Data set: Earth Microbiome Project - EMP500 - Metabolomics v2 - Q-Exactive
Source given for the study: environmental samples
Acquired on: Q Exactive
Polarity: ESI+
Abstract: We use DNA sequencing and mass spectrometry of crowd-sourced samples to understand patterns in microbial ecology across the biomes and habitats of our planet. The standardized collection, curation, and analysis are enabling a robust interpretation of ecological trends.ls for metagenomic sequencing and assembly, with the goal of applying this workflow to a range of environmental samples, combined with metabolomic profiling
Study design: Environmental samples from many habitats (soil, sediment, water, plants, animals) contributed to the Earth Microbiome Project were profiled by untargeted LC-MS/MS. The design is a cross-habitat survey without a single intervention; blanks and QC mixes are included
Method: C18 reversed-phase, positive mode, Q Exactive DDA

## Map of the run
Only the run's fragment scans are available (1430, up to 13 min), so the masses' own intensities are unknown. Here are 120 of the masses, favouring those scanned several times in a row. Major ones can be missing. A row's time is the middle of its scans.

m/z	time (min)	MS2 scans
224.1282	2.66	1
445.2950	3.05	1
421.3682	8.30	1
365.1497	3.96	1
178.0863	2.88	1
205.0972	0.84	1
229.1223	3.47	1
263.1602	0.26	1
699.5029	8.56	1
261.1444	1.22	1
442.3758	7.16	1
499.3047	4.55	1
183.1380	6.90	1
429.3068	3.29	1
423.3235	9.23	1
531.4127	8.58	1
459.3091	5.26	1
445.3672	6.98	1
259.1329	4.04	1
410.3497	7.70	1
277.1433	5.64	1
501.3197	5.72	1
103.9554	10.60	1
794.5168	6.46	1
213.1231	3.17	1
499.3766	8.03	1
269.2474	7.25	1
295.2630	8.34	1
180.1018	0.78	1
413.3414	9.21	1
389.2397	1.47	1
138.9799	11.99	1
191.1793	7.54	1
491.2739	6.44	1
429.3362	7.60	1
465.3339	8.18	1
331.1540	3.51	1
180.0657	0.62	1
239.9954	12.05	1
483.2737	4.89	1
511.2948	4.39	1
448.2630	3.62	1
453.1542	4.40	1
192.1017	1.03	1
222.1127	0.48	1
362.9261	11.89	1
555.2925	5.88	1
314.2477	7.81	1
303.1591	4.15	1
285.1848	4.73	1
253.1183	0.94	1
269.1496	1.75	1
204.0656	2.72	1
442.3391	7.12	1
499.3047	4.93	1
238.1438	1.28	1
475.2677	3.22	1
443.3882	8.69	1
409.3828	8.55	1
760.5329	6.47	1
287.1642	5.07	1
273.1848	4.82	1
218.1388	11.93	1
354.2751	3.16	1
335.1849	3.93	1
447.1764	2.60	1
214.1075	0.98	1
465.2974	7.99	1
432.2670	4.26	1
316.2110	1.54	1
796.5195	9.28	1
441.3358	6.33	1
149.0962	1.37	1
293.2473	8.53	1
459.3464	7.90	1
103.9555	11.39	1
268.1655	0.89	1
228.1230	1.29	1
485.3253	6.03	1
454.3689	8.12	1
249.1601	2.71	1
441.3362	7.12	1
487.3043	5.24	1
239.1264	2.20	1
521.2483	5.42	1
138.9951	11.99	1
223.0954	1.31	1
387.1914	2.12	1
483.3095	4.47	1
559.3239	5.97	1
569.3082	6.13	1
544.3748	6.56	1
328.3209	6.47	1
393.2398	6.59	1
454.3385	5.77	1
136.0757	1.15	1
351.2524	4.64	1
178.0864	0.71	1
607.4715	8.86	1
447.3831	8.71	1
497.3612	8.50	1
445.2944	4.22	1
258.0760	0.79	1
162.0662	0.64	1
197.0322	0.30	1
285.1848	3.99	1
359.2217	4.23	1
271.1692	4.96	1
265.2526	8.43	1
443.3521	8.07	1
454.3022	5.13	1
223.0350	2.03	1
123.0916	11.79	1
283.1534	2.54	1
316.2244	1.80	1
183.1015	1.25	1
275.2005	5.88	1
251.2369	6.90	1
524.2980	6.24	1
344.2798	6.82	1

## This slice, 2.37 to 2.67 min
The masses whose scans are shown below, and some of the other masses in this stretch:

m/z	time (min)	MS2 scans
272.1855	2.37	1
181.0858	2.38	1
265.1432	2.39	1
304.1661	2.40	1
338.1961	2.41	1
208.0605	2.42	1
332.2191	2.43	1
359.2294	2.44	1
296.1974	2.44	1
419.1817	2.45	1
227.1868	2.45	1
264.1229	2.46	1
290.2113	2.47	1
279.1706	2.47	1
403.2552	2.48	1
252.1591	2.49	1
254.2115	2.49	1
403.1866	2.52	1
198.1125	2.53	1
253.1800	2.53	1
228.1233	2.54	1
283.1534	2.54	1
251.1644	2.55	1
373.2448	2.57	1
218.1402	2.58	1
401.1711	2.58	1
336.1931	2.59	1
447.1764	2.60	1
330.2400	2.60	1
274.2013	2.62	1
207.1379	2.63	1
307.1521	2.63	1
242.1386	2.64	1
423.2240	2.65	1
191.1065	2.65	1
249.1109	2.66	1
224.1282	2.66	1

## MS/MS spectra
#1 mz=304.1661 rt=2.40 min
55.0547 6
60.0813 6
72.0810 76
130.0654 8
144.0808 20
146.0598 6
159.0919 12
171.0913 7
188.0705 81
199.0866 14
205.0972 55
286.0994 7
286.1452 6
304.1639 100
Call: [M+H]+ of C16H21N3O3. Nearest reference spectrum Val-trp, CC(C)C(N)C(=O)NC(Cc1c[nH]c2ccccc12)C(=O)O; the fit is partial, so an isomer is as likely.

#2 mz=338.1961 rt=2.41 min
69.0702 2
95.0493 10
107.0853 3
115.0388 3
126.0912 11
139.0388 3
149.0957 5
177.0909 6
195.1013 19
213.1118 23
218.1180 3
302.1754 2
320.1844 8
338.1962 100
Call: Composition C18H28NO5+; not identified further. Estimated probability 0.93.

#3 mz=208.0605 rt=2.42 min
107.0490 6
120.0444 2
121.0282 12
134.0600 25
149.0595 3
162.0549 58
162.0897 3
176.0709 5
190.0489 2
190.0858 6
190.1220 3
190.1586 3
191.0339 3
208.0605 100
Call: Likely formula C10H9NO4 ([M+H]+, ion C10H10NO4+). Estimated probability 0.78.

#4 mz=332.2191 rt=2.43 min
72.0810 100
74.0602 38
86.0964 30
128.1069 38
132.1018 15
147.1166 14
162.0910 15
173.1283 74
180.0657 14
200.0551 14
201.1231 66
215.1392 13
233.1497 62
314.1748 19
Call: Likely formula C15H29N3O5 ([M+H]+, ion C15H30N3O5+). Estimated probability 0.95.
Ranked candidates for C15H29N3O5 [M+H]+:
Val-Thr-Leu, CC(C)CC(NC(=O)C(NC(=O)C(N)C(C)C)C(C)O)C(=O)O, p=16%
Val-Thr-Ile, CCC(C)C(NC(=O)C(NC(=O)C(N)C(C)C)C(C)O)C(=O)O, p=6%
none of these, p=78%

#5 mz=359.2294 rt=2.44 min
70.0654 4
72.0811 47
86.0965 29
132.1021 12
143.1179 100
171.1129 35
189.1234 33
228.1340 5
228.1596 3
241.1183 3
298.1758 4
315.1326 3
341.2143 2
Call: Likely formula C16H30N4O5 ([M+H]+, ion C16H31N4O5+). Estimated probability 0.97.

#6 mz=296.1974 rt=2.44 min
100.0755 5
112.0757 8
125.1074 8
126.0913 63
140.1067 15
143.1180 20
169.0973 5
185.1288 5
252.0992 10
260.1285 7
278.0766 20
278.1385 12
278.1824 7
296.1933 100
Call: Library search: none. No formula scored well. Small ions: 143.1180 C7H15N2O+, 140.1067 C8H14NO+, 126.0913 C7H12NO+, 125.1074 C7H13N2+, 112.0757 C6H10NO+.

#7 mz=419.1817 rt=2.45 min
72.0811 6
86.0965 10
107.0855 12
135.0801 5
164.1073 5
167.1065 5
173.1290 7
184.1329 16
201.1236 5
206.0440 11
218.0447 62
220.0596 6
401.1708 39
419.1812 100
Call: Tentative composition C21H27N2O7+. Estimated probability 0.55.

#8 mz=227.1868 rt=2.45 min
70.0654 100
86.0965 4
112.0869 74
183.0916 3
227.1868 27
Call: Tentative composition C11H23N4O+. Estimated probability 0.82.

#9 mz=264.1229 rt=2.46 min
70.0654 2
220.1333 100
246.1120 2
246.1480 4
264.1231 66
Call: Composition C14H18NO4+; not identified further. Estimated probability 0.98.
Ranked candidates for C14H17NO4 [M+H]+:
CCC1(O)C(=O)OCc2c1cc1n(c2=O)CCCC1 (in silico), p=12%
CCC1(O)C(=O)OCc2c1c(C)c1n(c2=O)CCC1, p=5%
CCC1(OC)C(=O)OCc2c1cc1n(c2=O)CCC1, p=4%
none of these, p=79%

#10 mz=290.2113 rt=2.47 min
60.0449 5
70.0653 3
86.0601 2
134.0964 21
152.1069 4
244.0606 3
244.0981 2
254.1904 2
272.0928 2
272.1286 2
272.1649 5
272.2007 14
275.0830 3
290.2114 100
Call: Likely formula C18H27NO2 ([M+H]+, ion C18H28NO2+). Estimated probability 0.98.
Ranked candidates for C18H27NO2 [M+H]+:
Alifedrine, CC(NCCC(=O)C1CCCCC1)C(O)c1ccccc1, p=46%
none of these, p=54%

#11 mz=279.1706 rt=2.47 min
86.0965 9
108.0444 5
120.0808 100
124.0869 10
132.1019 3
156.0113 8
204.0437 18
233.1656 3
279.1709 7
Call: Likely formula C15H22N2O3 ([M+H]+, ion C15H23N2O3+). Estimated probability 0.99.
Ranked candidates for C15H22N2O3 [M+H]+:
H-Phe-Leu-OH, CC(C)CC(NC(=O)C(N)Cc1ccccc1)C(=O)O, p=6%
Phenylalanylisoleucine, CCC(C)C(NC(=O)C(N)Cc1ccccc1)C(=O)O, p=4%
none of these, p=90%

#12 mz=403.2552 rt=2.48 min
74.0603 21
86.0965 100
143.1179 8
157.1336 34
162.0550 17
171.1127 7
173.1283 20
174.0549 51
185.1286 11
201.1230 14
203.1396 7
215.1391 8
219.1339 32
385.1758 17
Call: Tentative composition C18H35N4O6+. Estimated probability 0.80.

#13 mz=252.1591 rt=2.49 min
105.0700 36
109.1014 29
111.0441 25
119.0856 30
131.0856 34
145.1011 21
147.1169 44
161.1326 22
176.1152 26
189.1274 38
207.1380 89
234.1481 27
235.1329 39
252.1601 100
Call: Composition C14H22NO3+; not identified further. Estimated probability 0.98.

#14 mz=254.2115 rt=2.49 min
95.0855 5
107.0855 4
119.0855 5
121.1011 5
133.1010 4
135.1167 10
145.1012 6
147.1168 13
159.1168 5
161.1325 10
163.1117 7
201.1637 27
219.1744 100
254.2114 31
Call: Likely formula C15H24O2 ([M+NH4]+, ion C15H28NO2+). Estimated probability 0.98.

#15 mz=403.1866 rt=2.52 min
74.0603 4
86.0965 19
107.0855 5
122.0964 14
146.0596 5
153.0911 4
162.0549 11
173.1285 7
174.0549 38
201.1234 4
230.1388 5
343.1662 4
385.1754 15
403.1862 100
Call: Tentative composition C21H27N2O6+. Estimated probability 0.60.

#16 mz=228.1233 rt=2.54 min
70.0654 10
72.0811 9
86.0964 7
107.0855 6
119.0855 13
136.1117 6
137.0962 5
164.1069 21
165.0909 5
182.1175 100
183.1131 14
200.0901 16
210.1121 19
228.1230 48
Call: Likely formula C11H17NO4 ([M+H]+, ion C11H18NO4+). Estimated probability 0.78.

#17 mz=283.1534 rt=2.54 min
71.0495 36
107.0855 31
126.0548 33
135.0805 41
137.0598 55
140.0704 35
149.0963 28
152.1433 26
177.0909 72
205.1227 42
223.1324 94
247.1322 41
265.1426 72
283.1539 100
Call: Likely formula C15H22O5 ([M+H]+, ion C15H23O5+). Estimated probability 0.74.
Ranked candidates for C15H22O5 [M+H]+:
CCC1C(=O)OC2OC3(C)CCC4CCCC1C42OO3, p=9%
artemisinin, CC1CCC2C(C)C(=O)OC3OC4(C)CCC1C32OO4, p=9%
CC1CCC2CC(=O)OC3(C)OC4(C)CCC1C23OO4, p=7%
3,4-dimethyl-5-carboxypropyl-2-furanpentanoic acid, Cc1c(CCCCC(=O)O)oc(CCCC(=O)O)c1C, p=3%
none of these, p=72%

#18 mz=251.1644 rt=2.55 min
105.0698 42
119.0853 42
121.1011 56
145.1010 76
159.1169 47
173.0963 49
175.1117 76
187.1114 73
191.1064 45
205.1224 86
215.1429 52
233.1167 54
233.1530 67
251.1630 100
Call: Likely formula C15H22O3 ([M+H]+, ion C15H23O3+). Estimated probability 0.90.

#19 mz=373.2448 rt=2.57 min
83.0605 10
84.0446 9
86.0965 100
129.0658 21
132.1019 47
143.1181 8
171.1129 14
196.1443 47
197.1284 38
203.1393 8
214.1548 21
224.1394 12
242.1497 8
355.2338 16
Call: Likely formula C17H32N4O5 ([M+H]+, ion C17H33N4O5+). Estimated probability 0.99.
Ranked candidates for C17H32N4O5 [M+H]+:
Gln-Ile-Leu, CCC(C)C(NC(=O)C(N)CCC(N)=O)C(=O)NC(CC(C)C)C(=O)O, p=8%
Gln-Leu-Ile, CCC(C)C(NC(=O)C(CC(C)C)NC(=O)C(N)CCC(N)=O)C(=O)O, p=5%
Gln-Leu-Leu, CC(C)CC(NC(=O)C(CC(C)C)NC(=O)C(N)CCC(N)=O)C(=O)O, p=5%
none of these, p=82%

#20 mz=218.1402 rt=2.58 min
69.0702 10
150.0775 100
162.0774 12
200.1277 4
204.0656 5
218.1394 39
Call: Likely formula C11H15N5 ([M+H]+, ion C11H16N5+). Estimated probability 0.98.
Ranked candidates for C11H15N5 [M+H]+:
7-methyl-N-(3-methylbut-2-enyl)purin-6-amine, CC(C)=CCNc1ncnc2ncn(C)c12, p=26%
9-methyl-N-(3-methylbut-2-enyl)purin-6-amine, CC(C)=CCNc1ncnc2c1ncn2C, p=23%
none of these, p=51%

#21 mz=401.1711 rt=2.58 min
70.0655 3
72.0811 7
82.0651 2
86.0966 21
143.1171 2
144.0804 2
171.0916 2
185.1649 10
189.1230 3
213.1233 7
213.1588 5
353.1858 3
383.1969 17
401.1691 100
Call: Tentative composition C21H25N2O6+. This scan alone may not settle the call. Estimated probability 0.64.

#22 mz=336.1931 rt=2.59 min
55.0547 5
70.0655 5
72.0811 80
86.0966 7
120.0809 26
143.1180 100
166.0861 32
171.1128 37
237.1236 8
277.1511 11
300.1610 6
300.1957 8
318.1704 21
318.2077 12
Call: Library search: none. No formula scored well. Small ions: 171.1128 C8H15N2O2+, 143.1180 C7H15N2O+, 120.0809 C8H10N+, 86.0966 C5H12N+, 72.0811 C4H10N+.

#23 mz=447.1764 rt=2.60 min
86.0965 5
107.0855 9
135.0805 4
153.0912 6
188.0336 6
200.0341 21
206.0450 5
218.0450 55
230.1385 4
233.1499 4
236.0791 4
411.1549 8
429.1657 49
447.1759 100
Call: Likely formula C22H26N2O8 ([M+H]+, ion C22H27N2O8+). Estimated probability 0.82.

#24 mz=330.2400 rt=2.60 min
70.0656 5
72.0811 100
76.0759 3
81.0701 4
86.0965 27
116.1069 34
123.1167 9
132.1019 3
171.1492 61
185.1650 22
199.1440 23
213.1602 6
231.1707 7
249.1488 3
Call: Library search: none. No formula scored well. Small ions: 171.1492 C9H19N2O+, 116.1069 C6H14NO+, 86.0965 C5H12N+, 72.0811 C4H10N+, 70.0656 C4H8N+.

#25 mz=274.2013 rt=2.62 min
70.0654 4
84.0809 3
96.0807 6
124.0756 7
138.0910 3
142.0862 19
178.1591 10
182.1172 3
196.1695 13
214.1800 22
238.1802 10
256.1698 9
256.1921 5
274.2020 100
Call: Likely formula C14H27NO4 ([M+H]+, ion C14H28NO4+). Estimated probability 0.86.

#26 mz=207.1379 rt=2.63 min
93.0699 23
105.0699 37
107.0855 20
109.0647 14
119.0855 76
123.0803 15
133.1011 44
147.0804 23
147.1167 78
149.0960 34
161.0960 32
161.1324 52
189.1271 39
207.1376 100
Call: Composition C13H19O2+; not identified further. Estimated probability 1.00.

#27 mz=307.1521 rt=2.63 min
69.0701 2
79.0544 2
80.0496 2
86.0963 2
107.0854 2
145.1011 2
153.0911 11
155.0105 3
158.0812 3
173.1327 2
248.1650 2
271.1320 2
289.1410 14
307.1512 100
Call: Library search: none. No formula scored well. Losses from the precursor: H2O to 289.1410, 2 H2O to 271.1320. Small ions: 158.0812 C7H12NO3+, 153.0911 C9H13O2+, 107.0854 C8H11+, 80.0496 C5H6N+, 69.0701 C5H9+.

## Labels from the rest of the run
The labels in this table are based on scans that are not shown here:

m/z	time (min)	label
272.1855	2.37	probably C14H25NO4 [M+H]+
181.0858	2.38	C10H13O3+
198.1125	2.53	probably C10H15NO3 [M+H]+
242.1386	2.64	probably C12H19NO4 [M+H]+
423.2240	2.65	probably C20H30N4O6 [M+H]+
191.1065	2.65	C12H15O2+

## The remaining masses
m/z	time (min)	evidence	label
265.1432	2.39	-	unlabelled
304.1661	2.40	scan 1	tentatively Val-trp or an isomer, C16H21N3O3 [M+H]+
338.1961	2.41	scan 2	C18H28NO5+
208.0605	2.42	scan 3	probably C10H9NO4 [M+H]+
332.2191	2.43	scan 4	probably C15H29N3O5 [M+H]+
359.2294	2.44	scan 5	probably C16H30N4O5 [M+H]+
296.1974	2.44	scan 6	unlabelled
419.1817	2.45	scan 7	tentatively C21H27N2O7+
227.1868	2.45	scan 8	tentatively C11H23N4O+
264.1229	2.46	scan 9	C14H18NO4+
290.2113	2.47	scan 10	probably C18H27NO2 [M+H]+
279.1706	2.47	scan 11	probably C15H22N2O3 [M+H]+
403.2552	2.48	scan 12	tentatively C18H35N4O6+
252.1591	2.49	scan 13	C14H22NO3+
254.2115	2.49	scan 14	probably C15H24O2 [M+NH4]+
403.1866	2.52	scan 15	tentatively C21H27N2O6+
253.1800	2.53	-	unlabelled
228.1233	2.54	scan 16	probably C11H17NO4 [M+H]+
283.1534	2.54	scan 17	probably C15H22O5 [M+H]+
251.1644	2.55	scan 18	probably C15H22O3 [M+H]+
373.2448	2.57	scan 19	probably C17H32N4O5 [M+H]+
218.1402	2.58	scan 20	probably C11H15N5 [M+H]+
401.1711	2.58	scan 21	tentatively C21H25N2O6+
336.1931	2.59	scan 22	unlabelled
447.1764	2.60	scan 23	probably C22H26N2O8 [M+H]+
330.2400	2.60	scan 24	unlabelled
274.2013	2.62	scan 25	probably C14H27NO4 [M+H]+
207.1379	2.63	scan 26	C13H19O2+
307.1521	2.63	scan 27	unlabelled
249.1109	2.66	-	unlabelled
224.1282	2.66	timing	probably [M+H-H2O]+ of the molecule that gives 242.1386 (C12H19NO4)

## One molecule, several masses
- At 2.64 min, 2 masses probably come from one molecule, C12H19NO4: 242.1386 [M+H]+ and 224.1282 [M+H-H2O]+.